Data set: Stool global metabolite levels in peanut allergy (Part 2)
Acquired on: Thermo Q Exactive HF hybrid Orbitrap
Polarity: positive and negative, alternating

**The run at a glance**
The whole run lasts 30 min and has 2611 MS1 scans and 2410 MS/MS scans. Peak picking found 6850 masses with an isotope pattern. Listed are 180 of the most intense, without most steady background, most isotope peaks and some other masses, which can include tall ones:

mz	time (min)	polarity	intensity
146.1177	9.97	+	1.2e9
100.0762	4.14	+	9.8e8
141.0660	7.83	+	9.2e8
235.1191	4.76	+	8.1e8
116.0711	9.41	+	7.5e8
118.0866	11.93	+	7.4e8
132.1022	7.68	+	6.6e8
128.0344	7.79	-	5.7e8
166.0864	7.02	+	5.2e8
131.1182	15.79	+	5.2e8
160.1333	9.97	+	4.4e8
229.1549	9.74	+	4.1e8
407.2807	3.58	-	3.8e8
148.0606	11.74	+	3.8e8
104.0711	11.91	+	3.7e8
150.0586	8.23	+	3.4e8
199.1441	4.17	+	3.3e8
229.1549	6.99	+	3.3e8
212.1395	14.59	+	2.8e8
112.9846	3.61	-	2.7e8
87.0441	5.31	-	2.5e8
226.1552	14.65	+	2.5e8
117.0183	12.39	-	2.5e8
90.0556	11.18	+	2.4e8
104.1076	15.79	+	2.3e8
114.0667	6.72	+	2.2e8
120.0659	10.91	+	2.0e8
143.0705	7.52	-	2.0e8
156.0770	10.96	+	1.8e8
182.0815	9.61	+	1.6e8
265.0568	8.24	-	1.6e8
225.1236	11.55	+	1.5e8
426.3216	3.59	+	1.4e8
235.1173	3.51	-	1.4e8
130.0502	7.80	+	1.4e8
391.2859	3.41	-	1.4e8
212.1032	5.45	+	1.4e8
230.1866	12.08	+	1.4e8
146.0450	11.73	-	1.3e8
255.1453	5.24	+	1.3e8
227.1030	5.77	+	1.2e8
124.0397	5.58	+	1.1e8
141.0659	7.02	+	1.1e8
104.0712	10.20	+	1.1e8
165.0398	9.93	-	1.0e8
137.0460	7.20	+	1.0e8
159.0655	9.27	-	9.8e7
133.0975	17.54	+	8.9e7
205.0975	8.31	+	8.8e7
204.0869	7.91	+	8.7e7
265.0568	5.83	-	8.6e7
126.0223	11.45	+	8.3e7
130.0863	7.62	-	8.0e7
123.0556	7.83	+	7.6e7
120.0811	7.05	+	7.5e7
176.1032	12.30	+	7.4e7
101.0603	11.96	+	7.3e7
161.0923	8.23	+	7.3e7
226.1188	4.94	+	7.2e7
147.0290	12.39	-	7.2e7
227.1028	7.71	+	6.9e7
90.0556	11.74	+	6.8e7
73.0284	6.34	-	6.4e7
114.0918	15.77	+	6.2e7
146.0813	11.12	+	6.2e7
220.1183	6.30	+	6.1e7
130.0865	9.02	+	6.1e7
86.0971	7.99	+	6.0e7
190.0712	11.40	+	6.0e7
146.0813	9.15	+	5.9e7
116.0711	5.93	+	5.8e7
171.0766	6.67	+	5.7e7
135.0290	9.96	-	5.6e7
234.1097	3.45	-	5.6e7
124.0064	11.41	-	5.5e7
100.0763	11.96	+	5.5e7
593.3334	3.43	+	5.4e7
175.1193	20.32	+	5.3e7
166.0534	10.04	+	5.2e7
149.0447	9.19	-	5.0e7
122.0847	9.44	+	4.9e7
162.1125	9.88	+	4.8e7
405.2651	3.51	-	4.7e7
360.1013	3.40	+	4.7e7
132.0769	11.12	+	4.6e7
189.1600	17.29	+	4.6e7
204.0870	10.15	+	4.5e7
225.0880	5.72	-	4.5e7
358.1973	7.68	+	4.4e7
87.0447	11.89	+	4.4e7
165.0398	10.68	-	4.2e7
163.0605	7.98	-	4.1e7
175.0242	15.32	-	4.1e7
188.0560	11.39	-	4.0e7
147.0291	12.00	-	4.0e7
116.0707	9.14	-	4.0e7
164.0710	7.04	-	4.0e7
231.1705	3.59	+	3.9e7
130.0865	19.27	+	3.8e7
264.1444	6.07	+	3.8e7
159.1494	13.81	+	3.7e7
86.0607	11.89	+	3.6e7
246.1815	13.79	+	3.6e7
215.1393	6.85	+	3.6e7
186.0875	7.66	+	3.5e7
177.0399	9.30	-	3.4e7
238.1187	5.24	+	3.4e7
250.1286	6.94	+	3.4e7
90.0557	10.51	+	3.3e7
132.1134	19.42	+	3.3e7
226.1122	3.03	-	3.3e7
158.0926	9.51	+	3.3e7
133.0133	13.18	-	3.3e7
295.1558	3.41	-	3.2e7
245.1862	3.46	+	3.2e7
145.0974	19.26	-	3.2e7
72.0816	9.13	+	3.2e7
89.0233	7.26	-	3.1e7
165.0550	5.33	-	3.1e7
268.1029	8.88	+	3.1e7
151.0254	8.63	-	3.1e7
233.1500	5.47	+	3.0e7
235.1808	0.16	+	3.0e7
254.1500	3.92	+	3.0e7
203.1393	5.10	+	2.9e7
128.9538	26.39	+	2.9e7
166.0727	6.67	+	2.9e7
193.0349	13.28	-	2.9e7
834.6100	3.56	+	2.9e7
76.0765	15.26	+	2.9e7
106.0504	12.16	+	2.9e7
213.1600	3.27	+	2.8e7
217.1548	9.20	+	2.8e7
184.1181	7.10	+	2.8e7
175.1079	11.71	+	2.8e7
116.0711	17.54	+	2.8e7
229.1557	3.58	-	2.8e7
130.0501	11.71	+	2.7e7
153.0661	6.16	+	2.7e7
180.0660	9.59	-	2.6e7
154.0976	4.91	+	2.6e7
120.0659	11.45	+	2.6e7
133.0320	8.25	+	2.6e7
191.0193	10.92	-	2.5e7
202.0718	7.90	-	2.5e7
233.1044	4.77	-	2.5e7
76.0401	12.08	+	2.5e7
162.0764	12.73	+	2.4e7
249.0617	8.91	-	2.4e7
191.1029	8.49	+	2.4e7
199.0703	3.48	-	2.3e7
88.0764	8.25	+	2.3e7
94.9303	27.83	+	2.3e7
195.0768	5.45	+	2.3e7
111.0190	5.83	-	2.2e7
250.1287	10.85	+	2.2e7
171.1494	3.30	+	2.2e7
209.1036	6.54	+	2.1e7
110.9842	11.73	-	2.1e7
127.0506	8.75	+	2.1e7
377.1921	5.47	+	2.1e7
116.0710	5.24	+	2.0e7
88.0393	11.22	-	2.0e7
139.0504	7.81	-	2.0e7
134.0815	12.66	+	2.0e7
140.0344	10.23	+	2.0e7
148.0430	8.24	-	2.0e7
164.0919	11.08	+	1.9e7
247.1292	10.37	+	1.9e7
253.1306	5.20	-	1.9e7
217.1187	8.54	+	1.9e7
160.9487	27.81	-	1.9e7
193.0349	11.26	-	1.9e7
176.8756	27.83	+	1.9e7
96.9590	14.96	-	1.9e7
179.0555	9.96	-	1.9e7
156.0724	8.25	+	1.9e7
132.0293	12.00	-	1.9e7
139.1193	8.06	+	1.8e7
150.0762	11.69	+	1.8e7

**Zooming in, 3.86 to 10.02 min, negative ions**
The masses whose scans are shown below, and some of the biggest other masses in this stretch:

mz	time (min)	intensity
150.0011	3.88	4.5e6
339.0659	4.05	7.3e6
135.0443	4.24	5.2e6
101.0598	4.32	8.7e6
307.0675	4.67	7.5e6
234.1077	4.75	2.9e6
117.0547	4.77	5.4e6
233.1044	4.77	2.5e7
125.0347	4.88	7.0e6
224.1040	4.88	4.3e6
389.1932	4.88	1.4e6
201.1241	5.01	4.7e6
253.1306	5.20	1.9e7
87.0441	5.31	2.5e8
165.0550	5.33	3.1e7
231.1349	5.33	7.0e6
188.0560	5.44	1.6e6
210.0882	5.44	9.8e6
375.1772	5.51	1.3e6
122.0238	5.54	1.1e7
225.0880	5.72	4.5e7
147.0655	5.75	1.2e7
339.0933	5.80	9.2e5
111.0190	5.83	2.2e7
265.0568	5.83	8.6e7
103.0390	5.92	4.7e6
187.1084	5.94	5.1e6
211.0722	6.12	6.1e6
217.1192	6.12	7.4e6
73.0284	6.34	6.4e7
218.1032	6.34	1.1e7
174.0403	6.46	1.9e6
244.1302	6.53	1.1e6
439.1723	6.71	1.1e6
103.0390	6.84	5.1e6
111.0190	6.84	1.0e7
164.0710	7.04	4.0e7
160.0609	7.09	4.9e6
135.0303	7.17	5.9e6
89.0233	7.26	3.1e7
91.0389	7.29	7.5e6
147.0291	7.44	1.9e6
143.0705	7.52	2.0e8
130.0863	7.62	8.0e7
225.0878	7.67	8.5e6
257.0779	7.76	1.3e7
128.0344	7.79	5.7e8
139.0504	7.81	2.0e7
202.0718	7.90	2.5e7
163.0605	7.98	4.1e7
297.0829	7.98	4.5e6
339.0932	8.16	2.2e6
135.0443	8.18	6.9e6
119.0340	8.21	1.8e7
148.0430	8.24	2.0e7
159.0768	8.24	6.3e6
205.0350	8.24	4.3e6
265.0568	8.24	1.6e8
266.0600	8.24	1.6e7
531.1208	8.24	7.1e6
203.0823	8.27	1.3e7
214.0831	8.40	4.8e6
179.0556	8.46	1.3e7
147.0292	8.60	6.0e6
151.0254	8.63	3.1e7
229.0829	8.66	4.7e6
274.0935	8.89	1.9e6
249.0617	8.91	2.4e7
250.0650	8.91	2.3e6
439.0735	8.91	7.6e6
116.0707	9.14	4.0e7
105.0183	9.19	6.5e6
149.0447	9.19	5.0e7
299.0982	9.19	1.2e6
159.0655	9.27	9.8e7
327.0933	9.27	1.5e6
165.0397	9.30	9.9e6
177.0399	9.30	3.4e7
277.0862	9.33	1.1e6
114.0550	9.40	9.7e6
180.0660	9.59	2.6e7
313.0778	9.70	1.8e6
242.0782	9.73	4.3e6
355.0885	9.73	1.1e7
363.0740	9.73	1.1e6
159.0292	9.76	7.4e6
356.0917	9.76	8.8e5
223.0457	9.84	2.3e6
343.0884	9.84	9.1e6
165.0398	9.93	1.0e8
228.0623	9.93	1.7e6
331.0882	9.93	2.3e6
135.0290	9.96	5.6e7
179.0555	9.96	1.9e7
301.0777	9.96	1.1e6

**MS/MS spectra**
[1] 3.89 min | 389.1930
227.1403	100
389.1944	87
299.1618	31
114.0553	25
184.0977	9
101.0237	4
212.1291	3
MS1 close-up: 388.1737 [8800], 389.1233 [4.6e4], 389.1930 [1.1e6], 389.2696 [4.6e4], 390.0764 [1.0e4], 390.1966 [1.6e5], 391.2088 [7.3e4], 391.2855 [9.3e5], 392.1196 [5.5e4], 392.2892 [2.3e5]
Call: C17H29N2O8-; most likely C17H30N2O8 as [M-H]-. No structure assigned. Likely class: Carboxylic acids and derivatives.
Assigned peaks:
- 389.1944 C17H29N2O8- precursor
- 299.1618 C14H23N2O5- (loss of C3H6O3)
- 227.1403 C11H19N2O3-
- 184.0977 C9H14NO3-
- 101.0237 C4H5O3-
Candidates for C17H30N2O8 [M-H]-, with the chance of each:
- CC(C)CC(NCC(=O)C(O)C(O)C(O)CO)C(=O)N1CCCC1C(=O)O (in silico), p=0.14
- other, p=0.86

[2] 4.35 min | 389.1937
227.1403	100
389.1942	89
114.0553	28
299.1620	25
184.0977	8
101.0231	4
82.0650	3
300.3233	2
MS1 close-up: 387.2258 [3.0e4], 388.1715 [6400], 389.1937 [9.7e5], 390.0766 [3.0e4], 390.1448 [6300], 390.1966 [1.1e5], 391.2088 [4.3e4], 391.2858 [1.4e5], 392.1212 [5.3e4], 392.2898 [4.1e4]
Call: C17H29N2O8-; most likely C17H30N2O8 as [M-H]-. No structure assigned. Likely class: Carboxylic acids and derivatives.
Assigned peaks:
- 389.1942 C17H29N2O8- precursor
- 299.1620 C14H23N2O5- (loss of C3H6O3)
- 227.1403 C11H19N2O3-
- 184.0977 C9H14NO3-
Candidates for C17H30N2O8 [M-H]-, with the chance of each:
- CC(C)CC(NCC(=O)C(O)C(O)C(O)CO)C(=O)N1CCCC1C(=O)O (in silico), p=0.14
- other, p=0.86

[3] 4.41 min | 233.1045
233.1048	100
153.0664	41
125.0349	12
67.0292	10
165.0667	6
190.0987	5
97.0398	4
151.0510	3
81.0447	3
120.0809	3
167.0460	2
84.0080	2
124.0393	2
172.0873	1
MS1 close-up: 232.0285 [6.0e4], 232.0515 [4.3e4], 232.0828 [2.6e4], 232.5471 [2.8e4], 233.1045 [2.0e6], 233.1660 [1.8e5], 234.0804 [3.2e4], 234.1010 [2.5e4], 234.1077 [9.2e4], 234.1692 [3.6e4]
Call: Tentatively Cyclo(his-pro), O=C1C(Cc2cnc[nH]2)N=C(O)C2CCCN12 (C11H14N4O2, [M-H]-). This spectrum alone may not be enough to confirm it.
Assigned peaks:
- 233.1048 C11H13N4O2- precursor
- 190.0987 C10H12N3O- (loss of HNCO)
- 165.0667 C8H9N2O2- (loss of C3H4N2)
- 153.0664 C7H9N2O2- (loss of C4H4N2)
- 151.0510 C7H7N2O2- (loss of C4H6N2)
Candidates for C11H14N4O2 [M-H]-, with the chance of each:
- Cyclo(his-pro), O=C1C(Cc2cnc[nH]2)N=C(O)C2CCCN12, p=0.53
- C=C1NC(=O)C(Cc2cnc[nH]2)N(CC)C1=O (in silico), p=0.03
- other, p=0.44

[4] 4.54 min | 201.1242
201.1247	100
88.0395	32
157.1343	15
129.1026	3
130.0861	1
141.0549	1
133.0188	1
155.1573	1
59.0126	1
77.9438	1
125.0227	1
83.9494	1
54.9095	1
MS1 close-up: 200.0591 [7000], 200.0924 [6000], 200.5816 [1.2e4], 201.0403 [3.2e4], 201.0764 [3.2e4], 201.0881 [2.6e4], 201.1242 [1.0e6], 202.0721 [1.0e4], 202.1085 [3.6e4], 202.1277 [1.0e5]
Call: Ion formula probably C9H17N2O3-. This spectrum alone may not be enough to confirm it.

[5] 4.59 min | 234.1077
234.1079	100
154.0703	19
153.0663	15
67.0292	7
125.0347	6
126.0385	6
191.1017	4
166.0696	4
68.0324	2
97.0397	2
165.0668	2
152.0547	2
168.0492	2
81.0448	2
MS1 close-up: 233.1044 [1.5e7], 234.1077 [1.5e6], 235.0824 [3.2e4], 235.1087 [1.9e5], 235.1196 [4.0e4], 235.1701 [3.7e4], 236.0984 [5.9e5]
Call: Ion formula C11H13N4O2-; adduct and structure open. The selected precursor is its M+1 isotope peak.

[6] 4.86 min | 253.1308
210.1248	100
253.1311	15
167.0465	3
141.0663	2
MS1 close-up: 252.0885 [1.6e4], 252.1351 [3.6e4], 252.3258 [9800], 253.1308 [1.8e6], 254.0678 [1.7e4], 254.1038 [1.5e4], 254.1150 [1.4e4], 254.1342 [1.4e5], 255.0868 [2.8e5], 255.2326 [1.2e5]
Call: C11H17N4O3-; most likely C11H18N4O3 as [M-H]-. No structure assigned.
Assigned peaks:
- 253.1311 C11H17N4O3- precursor
- 210.1248 C10H16N3O2- (loss of HNCO)
Candidates for C11H18N4O3 [M-H]-, with the chance of each:
- NC(=O)NCCCC1NC(=O)C2CCCN2C1=O (in silico), p=0.15
- NC(=O)CN1CCC(NC(=O)C2CCCN2)C1=O, p=0.10
- other, p=0.75

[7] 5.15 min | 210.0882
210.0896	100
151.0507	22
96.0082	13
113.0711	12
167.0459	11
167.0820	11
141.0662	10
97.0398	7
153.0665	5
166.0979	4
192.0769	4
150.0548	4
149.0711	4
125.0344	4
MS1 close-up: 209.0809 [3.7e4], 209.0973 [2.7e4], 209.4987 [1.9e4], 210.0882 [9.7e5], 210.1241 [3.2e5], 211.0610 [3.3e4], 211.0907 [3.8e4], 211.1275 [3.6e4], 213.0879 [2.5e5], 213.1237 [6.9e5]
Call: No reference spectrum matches. No confident formula. Neutral losses: H2O to 192.0769, HNCO to 167.0820, CO2 to 166.0979.

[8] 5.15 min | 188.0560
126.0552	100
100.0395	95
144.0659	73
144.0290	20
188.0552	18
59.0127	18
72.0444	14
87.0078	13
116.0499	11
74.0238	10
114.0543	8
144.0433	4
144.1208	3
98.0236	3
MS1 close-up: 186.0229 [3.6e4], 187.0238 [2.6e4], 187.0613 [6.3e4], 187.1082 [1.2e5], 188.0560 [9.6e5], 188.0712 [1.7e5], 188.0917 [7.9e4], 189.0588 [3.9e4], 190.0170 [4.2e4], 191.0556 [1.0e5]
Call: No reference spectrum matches. No confident formula. Neutral losses: CO2 to 144.0659, C5H7NO3 to 59.0127.

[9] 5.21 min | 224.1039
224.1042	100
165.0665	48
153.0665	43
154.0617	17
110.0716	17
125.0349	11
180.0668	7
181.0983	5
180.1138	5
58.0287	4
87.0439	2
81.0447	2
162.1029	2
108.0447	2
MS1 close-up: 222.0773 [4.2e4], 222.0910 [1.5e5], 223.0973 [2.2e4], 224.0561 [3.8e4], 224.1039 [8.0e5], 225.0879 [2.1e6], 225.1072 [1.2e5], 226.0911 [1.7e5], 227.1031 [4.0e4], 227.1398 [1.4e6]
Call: C10H14N3O3-; most likely C10H15N3O3 as [M-H]-. No structure assigned. Likely class: Carboxylic acids and derivatives.
Assigned peaks:
- 224.1042 C10H14N3O3- precursor
- 181.0983 C9H13N2O2- (loss of HNCO)
- 180.1138 C9H14N3O- (loss of CO2)
- 180.0668 C9H10NO3- (loss of CH4N2)
- 165.0665 C8H9N2O2- (loss of C2H5NO)
- 154.0617 C6H8N3O2- (loss of C4H6O)
- 153.0665 C7H9N2O2- (loss of C3H5NO)
Candidates for C10H15N3O3 [M-H]-, with the chance of each:
- NC(=O)CCC1NC(=O)C2CCCN2C1=O (in silico), p=0.17
- other, p=0.83

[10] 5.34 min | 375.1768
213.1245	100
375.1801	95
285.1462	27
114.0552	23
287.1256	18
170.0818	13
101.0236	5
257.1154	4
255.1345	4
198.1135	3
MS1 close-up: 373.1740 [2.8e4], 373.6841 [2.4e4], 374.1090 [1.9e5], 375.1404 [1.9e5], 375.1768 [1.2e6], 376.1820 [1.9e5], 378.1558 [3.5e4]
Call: C16H27N2O8-; most likely C16H28N2O8 as [M-H]-. No structure assigned.
Assigned peaks:
- 375.1801 C16H27N2O8- precursor
- 287.1256 C12H19N2O6- (loss of C4H8O2)
- 285.1462 C13H21N2O5- (loss of C3H6O3)
- 257.1154 C11H17N2O5-
- 213.1245 C10H17N2O3-
- 170.0818 C8H12NO3-

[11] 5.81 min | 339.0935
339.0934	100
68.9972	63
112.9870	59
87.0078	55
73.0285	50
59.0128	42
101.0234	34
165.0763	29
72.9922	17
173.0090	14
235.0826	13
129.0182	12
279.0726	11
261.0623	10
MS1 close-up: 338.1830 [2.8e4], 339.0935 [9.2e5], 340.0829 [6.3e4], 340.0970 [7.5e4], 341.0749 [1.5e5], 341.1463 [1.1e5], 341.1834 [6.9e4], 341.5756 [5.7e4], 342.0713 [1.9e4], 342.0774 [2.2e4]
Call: Ion formula C12H19O11-; adduct and structure open.

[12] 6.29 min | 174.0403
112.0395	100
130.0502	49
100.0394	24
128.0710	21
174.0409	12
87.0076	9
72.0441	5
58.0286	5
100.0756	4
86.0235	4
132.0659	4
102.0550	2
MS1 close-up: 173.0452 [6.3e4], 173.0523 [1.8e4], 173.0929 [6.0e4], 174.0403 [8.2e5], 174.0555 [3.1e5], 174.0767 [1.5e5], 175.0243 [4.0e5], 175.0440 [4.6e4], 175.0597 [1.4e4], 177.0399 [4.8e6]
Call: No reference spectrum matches. No confident formula. Neutral losses: CO2 to 130.0502, C2H2O3 to 100.0394.

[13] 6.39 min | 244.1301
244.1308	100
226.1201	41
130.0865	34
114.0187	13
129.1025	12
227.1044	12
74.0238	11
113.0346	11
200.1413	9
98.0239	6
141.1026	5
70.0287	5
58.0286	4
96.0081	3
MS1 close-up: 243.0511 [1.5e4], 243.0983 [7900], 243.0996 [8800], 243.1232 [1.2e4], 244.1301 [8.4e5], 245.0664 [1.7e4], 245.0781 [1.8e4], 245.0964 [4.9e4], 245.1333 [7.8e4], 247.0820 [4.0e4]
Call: Ion formula probably C10H18N3O4-. This spectrum alone may not be enough to confirm it.

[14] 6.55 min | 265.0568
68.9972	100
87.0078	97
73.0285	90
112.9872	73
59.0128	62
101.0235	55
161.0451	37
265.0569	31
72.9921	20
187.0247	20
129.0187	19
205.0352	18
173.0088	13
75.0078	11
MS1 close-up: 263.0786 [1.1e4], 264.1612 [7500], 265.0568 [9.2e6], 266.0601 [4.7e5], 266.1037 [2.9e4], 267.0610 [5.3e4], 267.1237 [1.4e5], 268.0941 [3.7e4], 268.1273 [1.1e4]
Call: Ion formula C9H13O9-; adduct and structure open.

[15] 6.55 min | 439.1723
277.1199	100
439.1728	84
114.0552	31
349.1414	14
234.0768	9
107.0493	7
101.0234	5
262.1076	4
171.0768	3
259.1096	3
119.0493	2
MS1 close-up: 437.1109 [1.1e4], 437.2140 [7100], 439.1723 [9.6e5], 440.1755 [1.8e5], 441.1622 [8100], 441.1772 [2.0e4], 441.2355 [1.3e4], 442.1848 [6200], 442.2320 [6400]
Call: C20H27N2O9-; most likely C20H28N2O9 as [M-H]-. No structure assigned. Likely class: Carboxylic acids and derivatives.
Assigned peaks:
- 439.1728 C20H27N2O9- precursor
- 349.1414 C17H21N2O6- (loss of C3H6O3)
- 277.1199 C14H17N2O4-
- 262.1076 C14H16NO4-
- 234.0768 C12H12NO4-
Candidates for C20H28N2O9 [M-H]-, with the chance of each:
- NC(Cc1ccc(O)cc1)C(=O)N1CCCC1C(=O)OCC1OC(O)C(O)C(O)C1O, p=0.12
- O=C(CNC(Cc1ccc(O)cc1)C(=O)N1CCCC1C(=O)O)C(O)C(O)C(O)CO (in silico), p=0.08
- O=C(O)C1CCCN1C(=O)C(Cc1ccc(O)cc1)NCC1(O)OC(CO)C(O)C1O (in silico), p=0.05
- other, p=0.75

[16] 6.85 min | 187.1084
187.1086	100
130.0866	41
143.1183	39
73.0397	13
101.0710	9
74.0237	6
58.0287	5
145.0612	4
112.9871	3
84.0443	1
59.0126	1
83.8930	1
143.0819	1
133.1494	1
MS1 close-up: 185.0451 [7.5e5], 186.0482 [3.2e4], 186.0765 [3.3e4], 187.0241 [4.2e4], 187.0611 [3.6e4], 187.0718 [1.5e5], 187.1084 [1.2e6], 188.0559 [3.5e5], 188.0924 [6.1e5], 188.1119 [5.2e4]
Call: Ion formula probably C8H15N2O3-. This spectrum alone may not be enough to confirm it.

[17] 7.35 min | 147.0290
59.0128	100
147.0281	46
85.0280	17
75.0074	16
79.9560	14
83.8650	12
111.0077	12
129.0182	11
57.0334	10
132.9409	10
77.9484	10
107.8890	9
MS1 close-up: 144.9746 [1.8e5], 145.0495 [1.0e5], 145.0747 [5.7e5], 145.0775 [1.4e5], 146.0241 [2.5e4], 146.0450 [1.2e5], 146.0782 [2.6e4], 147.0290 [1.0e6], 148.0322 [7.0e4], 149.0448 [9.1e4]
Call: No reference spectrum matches. No confident formula. Neutral losses: H2O to 129.0182, 2 H2O to 111.0077.

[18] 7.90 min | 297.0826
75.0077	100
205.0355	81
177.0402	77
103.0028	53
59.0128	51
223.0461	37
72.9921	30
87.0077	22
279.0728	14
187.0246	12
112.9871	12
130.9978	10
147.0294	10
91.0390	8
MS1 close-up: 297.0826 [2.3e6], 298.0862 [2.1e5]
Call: Ion formula probably C10H17O10-.

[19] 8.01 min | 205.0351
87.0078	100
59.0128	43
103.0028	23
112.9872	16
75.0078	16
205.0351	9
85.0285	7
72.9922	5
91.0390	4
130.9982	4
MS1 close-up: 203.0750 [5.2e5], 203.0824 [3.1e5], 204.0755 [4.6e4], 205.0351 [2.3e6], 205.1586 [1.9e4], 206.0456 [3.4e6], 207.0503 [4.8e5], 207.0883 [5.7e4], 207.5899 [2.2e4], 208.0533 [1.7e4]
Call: C7H9O7-; most likely C7H10O7 as [M-H]-. No structure assigned.

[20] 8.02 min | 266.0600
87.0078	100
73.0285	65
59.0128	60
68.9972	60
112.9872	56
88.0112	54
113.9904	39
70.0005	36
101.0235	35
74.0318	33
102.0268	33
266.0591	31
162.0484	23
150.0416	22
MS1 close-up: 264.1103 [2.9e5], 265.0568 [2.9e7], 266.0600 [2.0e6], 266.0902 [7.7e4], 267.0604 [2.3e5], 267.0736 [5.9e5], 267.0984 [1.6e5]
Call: Ion formula probably C9H13O9-. The selected precursor is its M+1 isotope peak.

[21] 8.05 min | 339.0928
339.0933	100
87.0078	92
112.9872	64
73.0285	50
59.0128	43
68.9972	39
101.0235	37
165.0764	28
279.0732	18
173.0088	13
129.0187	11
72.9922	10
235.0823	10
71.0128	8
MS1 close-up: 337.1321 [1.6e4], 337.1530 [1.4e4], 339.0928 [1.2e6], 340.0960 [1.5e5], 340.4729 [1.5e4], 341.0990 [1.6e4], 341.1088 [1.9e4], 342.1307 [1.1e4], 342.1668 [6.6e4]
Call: Ion formula C12H19O11-; adduct and structure open.

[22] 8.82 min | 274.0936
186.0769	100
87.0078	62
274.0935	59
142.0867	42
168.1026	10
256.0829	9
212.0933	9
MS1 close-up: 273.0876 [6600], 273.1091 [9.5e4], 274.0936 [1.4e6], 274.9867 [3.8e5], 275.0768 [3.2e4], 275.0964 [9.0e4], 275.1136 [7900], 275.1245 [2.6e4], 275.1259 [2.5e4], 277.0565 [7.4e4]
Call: Ion formula probably C11H16NO7-.

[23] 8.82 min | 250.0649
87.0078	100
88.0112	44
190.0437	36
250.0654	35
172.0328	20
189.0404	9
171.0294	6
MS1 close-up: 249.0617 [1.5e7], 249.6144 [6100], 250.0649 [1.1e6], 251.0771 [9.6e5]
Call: Ion formula probably C9H13O8-. The selected precursor is its M+1 isotope peak.

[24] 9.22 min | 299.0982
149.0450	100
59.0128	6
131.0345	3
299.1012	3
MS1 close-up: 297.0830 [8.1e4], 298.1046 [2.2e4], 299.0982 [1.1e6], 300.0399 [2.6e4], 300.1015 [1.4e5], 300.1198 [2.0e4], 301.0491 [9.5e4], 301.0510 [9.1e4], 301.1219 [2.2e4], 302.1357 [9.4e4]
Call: Ion formula C10H19O10-; adduct and structure open. This ion alone may not settle the call.
Assigned peaks:
- 299.1012 C10H19O10- precursor
- 149.0450 C5H9O5-

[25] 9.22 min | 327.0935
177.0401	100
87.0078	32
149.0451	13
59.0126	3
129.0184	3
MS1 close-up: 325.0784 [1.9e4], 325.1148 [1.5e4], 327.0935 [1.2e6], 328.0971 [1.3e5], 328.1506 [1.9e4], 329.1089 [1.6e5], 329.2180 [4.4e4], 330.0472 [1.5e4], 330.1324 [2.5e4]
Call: Ion formula probably C11H19O11-.
Assigned peaks:
- 177.0401 C6H9O6-
- 149.0451 C5H9O5-

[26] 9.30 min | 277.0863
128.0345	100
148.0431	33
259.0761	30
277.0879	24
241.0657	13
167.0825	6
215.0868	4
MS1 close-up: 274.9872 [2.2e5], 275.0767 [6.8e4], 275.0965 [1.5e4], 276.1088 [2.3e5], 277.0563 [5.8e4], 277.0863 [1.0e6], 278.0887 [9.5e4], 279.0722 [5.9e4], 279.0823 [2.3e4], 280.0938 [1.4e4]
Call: Ion formula C10H17N2O5S-; adduct and structure open. A better scan would help confirm this.

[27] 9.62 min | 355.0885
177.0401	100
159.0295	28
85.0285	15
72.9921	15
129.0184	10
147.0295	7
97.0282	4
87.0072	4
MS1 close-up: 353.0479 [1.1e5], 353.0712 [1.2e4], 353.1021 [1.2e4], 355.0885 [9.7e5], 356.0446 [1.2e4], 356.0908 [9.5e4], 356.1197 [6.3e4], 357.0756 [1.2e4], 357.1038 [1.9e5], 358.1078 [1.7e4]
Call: Ion formula C12H19O12-; adduct and structure open.
Assigned peaks:
- 177.0401 C6H9O6-
- 159.0295 C6H7O5-
- 147.0295 C5H7O5-

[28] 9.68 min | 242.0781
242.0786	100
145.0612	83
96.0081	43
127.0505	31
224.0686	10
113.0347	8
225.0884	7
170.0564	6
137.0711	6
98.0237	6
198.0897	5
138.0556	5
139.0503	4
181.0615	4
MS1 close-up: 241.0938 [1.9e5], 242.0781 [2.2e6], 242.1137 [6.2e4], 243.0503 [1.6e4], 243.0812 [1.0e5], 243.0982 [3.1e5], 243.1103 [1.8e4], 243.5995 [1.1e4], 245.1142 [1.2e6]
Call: Ion formula probably C9H12N3O5-.

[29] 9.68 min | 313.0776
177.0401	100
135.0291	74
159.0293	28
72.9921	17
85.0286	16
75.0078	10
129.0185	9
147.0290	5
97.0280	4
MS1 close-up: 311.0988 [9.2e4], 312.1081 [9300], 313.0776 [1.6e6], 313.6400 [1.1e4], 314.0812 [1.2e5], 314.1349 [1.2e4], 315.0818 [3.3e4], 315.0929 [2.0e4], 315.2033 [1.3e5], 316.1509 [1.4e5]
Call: Ion formula probably C10H17O11-.

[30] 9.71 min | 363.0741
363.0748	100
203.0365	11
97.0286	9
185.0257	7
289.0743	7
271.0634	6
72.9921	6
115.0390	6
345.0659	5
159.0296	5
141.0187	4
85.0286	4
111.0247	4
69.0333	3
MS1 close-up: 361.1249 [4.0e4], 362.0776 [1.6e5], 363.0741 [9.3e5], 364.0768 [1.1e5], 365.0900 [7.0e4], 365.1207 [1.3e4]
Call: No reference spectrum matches. Candidate ion formulas, none certain: C18H11N4O5-, score 0.53. If right, neutral C18H12N4O5, [M-H]-. Neutral losses: C2H2O3 to 289.0743.

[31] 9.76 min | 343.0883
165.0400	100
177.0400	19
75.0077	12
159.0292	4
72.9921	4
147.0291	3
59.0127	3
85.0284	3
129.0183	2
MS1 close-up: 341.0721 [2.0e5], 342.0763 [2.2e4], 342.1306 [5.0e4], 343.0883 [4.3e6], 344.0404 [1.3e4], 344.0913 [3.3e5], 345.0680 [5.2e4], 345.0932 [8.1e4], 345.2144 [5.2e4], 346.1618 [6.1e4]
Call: C11H19O12-; most likely C11H20O12 as [M-H]-. No structure assigned.
Assigned peaks:
- 177.0400 C6H9O6-
- 165.0400 C5H9O6-
Candidates for C11H20O12 [M-H]-, with the chance of each:
- O=C(OC(=O)C(O)C(O)C(O)C(O)CO)C(O)C(O)C(O)CO (in silico), p=0.04
- O=C(OC(C(=O)O)C(O)C(O)CO)C(O)C(O)C(O)C(O)CO (in silico), p=0.04
- O=C(OC(C(=O)O)C(O)C(O)C(O)CO)C(O)C(O)C(O)CO (in silico), p=0.03
- other, p=0.89

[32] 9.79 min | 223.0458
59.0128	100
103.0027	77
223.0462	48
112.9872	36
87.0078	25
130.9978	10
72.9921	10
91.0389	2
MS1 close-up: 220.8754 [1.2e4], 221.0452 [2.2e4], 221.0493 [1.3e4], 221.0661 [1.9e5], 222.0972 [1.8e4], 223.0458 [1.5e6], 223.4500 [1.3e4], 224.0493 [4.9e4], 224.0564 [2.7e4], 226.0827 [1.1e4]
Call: Ion formula C7H11O8-; adduct and structure open.

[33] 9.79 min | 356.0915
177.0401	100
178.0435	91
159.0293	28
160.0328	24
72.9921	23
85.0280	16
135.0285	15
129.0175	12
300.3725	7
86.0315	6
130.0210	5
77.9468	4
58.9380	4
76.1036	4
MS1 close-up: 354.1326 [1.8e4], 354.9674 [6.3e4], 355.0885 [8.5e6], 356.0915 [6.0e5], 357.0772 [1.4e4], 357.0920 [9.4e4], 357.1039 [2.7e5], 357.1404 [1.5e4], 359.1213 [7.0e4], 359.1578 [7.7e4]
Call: Ion formula probably C12H19O12-. The selected precursor is its M+1 isotope peak.

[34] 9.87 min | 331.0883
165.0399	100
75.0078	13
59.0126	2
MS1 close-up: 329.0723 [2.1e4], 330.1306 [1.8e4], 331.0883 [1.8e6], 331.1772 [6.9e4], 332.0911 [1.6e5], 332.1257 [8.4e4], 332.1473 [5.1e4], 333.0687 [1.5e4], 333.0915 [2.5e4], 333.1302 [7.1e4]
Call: Ion formula C10H19O12-; adduct and structure open. This ion alone may not settle the call.
Assigned peaks:
- 165.0399 C5H9O6-

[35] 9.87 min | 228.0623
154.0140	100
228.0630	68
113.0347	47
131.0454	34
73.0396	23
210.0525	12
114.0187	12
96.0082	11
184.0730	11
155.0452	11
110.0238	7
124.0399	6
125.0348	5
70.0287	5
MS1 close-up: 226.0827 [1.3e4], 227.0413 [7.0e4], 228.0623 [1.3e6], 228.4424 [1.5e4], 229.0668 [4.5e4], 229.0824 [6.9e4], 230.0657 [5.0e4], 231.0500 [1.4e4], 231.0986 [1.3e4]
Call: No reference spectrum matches. No confident formula. Neutral losses: H2O to 210.0525, CO2 to 184.0730.

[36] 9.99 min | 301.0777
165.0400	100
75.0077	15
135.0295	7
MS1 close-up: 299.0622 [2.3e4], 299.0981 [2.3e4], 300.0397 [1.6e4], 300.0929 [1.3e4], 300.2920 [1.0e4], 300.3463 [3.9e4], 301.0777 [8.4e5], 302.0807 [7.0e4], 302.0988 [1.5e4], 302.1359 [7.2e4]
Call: Ion formula probably C9H17O11-.
Assigned peaks:
- 165.0400 C5H9O6-
- 135.0295 C4H7O5-
Candidates for C8H16O9 [M+HCOO]-, with the chance of each:
- 2,3,4,5,6,7,8-heptahydroxyoctanoic acid, O=C(O)C(O)C(O)C(O)C(O)C(O)C(O)CO, p=0.42
- other, p=0.58

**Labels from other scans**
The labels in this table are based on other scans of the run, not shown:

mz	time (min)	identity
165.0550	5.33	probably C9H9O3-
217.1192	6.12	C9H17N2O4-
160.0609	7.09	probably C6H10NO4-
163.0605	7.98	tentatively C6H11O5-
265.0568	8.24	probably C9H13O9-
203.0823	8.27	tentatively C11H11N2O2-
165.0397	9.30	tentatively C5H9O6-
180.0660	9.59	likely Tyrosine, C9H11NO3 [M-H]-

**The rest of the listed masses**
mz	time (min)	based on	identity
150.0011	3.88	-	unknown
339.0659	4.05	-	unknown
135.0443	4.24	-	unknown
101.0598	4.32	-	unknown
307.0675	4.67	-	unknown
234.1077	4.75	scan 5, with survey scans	probably an isotope peak of 233.1044
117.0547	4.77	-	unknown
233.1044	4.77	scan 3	tentatively Cyclo(his-pro), C11H14N4O2 [M-H]-
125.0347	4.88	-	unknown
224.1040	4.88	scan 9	probably C10H15N3O3 [M-H]-
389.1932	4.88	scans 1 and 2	probably C17H30N2O8 [M-H]-
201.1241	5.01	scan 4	tentatively C9H17N2O3-
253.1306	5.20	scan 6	probably C11H18N4O3 [M-H]-
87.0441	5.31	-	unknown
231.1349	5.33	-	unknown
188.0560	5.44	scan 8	unknown
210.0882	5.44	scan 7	unknown
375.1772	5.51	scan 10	probably C16H28N2O8 [M-H]-
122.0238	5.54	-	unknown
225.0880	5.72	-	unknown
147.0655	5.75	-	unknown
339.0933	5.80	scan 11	probably C12H19O11-
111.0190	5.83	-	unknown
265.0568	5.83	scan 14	probably C9H13O9-
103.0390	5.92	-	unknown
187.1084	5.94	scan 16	tentatively C8H15N2O3-
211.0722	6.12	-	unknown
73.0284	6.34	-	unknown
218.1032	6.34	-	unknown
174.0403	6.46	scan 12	unknown
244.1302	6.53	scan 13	tentatively C10H18N3O4-
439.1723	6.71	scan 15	probably C20H28N2O9 [M-H]-
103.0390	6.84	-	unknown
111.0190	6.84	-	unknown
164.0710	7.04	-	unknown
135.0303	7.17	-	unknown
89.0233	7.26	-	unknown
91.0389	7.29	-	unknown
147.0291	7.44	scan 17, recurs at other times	unknown (perhaps background, or a peak's tail)
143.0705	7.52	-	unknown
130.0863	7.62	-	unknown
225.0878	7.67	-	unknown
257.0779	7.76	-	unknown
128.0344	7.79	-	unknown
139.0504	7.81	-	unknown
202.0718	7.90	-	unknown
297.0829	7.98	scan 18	tentatively C10H17O10-
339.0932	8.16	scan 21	probably C12H19O11-
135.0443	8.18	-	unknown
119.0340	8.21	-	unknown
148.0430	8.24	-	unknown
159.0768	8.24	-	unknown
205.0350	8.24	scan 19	probably C7H10O7 [M-H]-
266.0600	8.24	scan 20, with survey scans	probably an isotope peak of 265.0568
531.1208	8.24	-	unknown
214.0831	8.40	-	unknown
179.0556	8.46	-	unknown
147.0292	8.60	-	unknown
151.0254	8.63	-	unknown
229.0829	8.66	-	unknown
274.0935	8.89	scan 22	tentatively C11H16NO7-
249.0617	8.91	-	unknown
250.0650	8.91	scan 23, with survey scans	probably an isotope peak of 249.0617
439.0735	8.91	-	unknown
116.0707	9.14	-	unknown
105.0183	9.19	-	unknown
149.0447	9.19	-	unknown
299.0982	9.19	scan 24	probably C10H19O10-
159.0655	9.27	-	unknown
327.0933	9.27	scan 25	tentatively C11H19O11-
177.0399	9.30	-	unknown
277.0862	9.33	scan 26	probably C10H17N2O5S-
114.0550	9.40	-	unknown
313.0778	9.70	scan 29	tentatively C10H17O11-
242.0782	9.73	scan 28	tentatively C9H12N3O5-
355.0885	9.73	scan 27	C12H19O12-
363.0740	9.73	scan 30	unknown
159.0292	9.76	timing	probably an in-source fragment of the molecule that gives 355.0885 (C12H19O12-)
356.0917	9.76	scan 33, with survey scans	probably an isotope peak of 355.0885
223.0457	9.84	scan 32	probably C7H11O8-
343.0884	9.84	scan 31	probably C11H20O12 [M-H]-
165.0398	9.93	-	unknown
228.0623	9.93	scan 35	unknown
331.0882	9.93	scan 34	probably C10H19O12-
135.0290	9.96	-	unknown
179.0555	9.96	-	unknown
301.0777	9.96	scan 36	tentatively C9H17O11-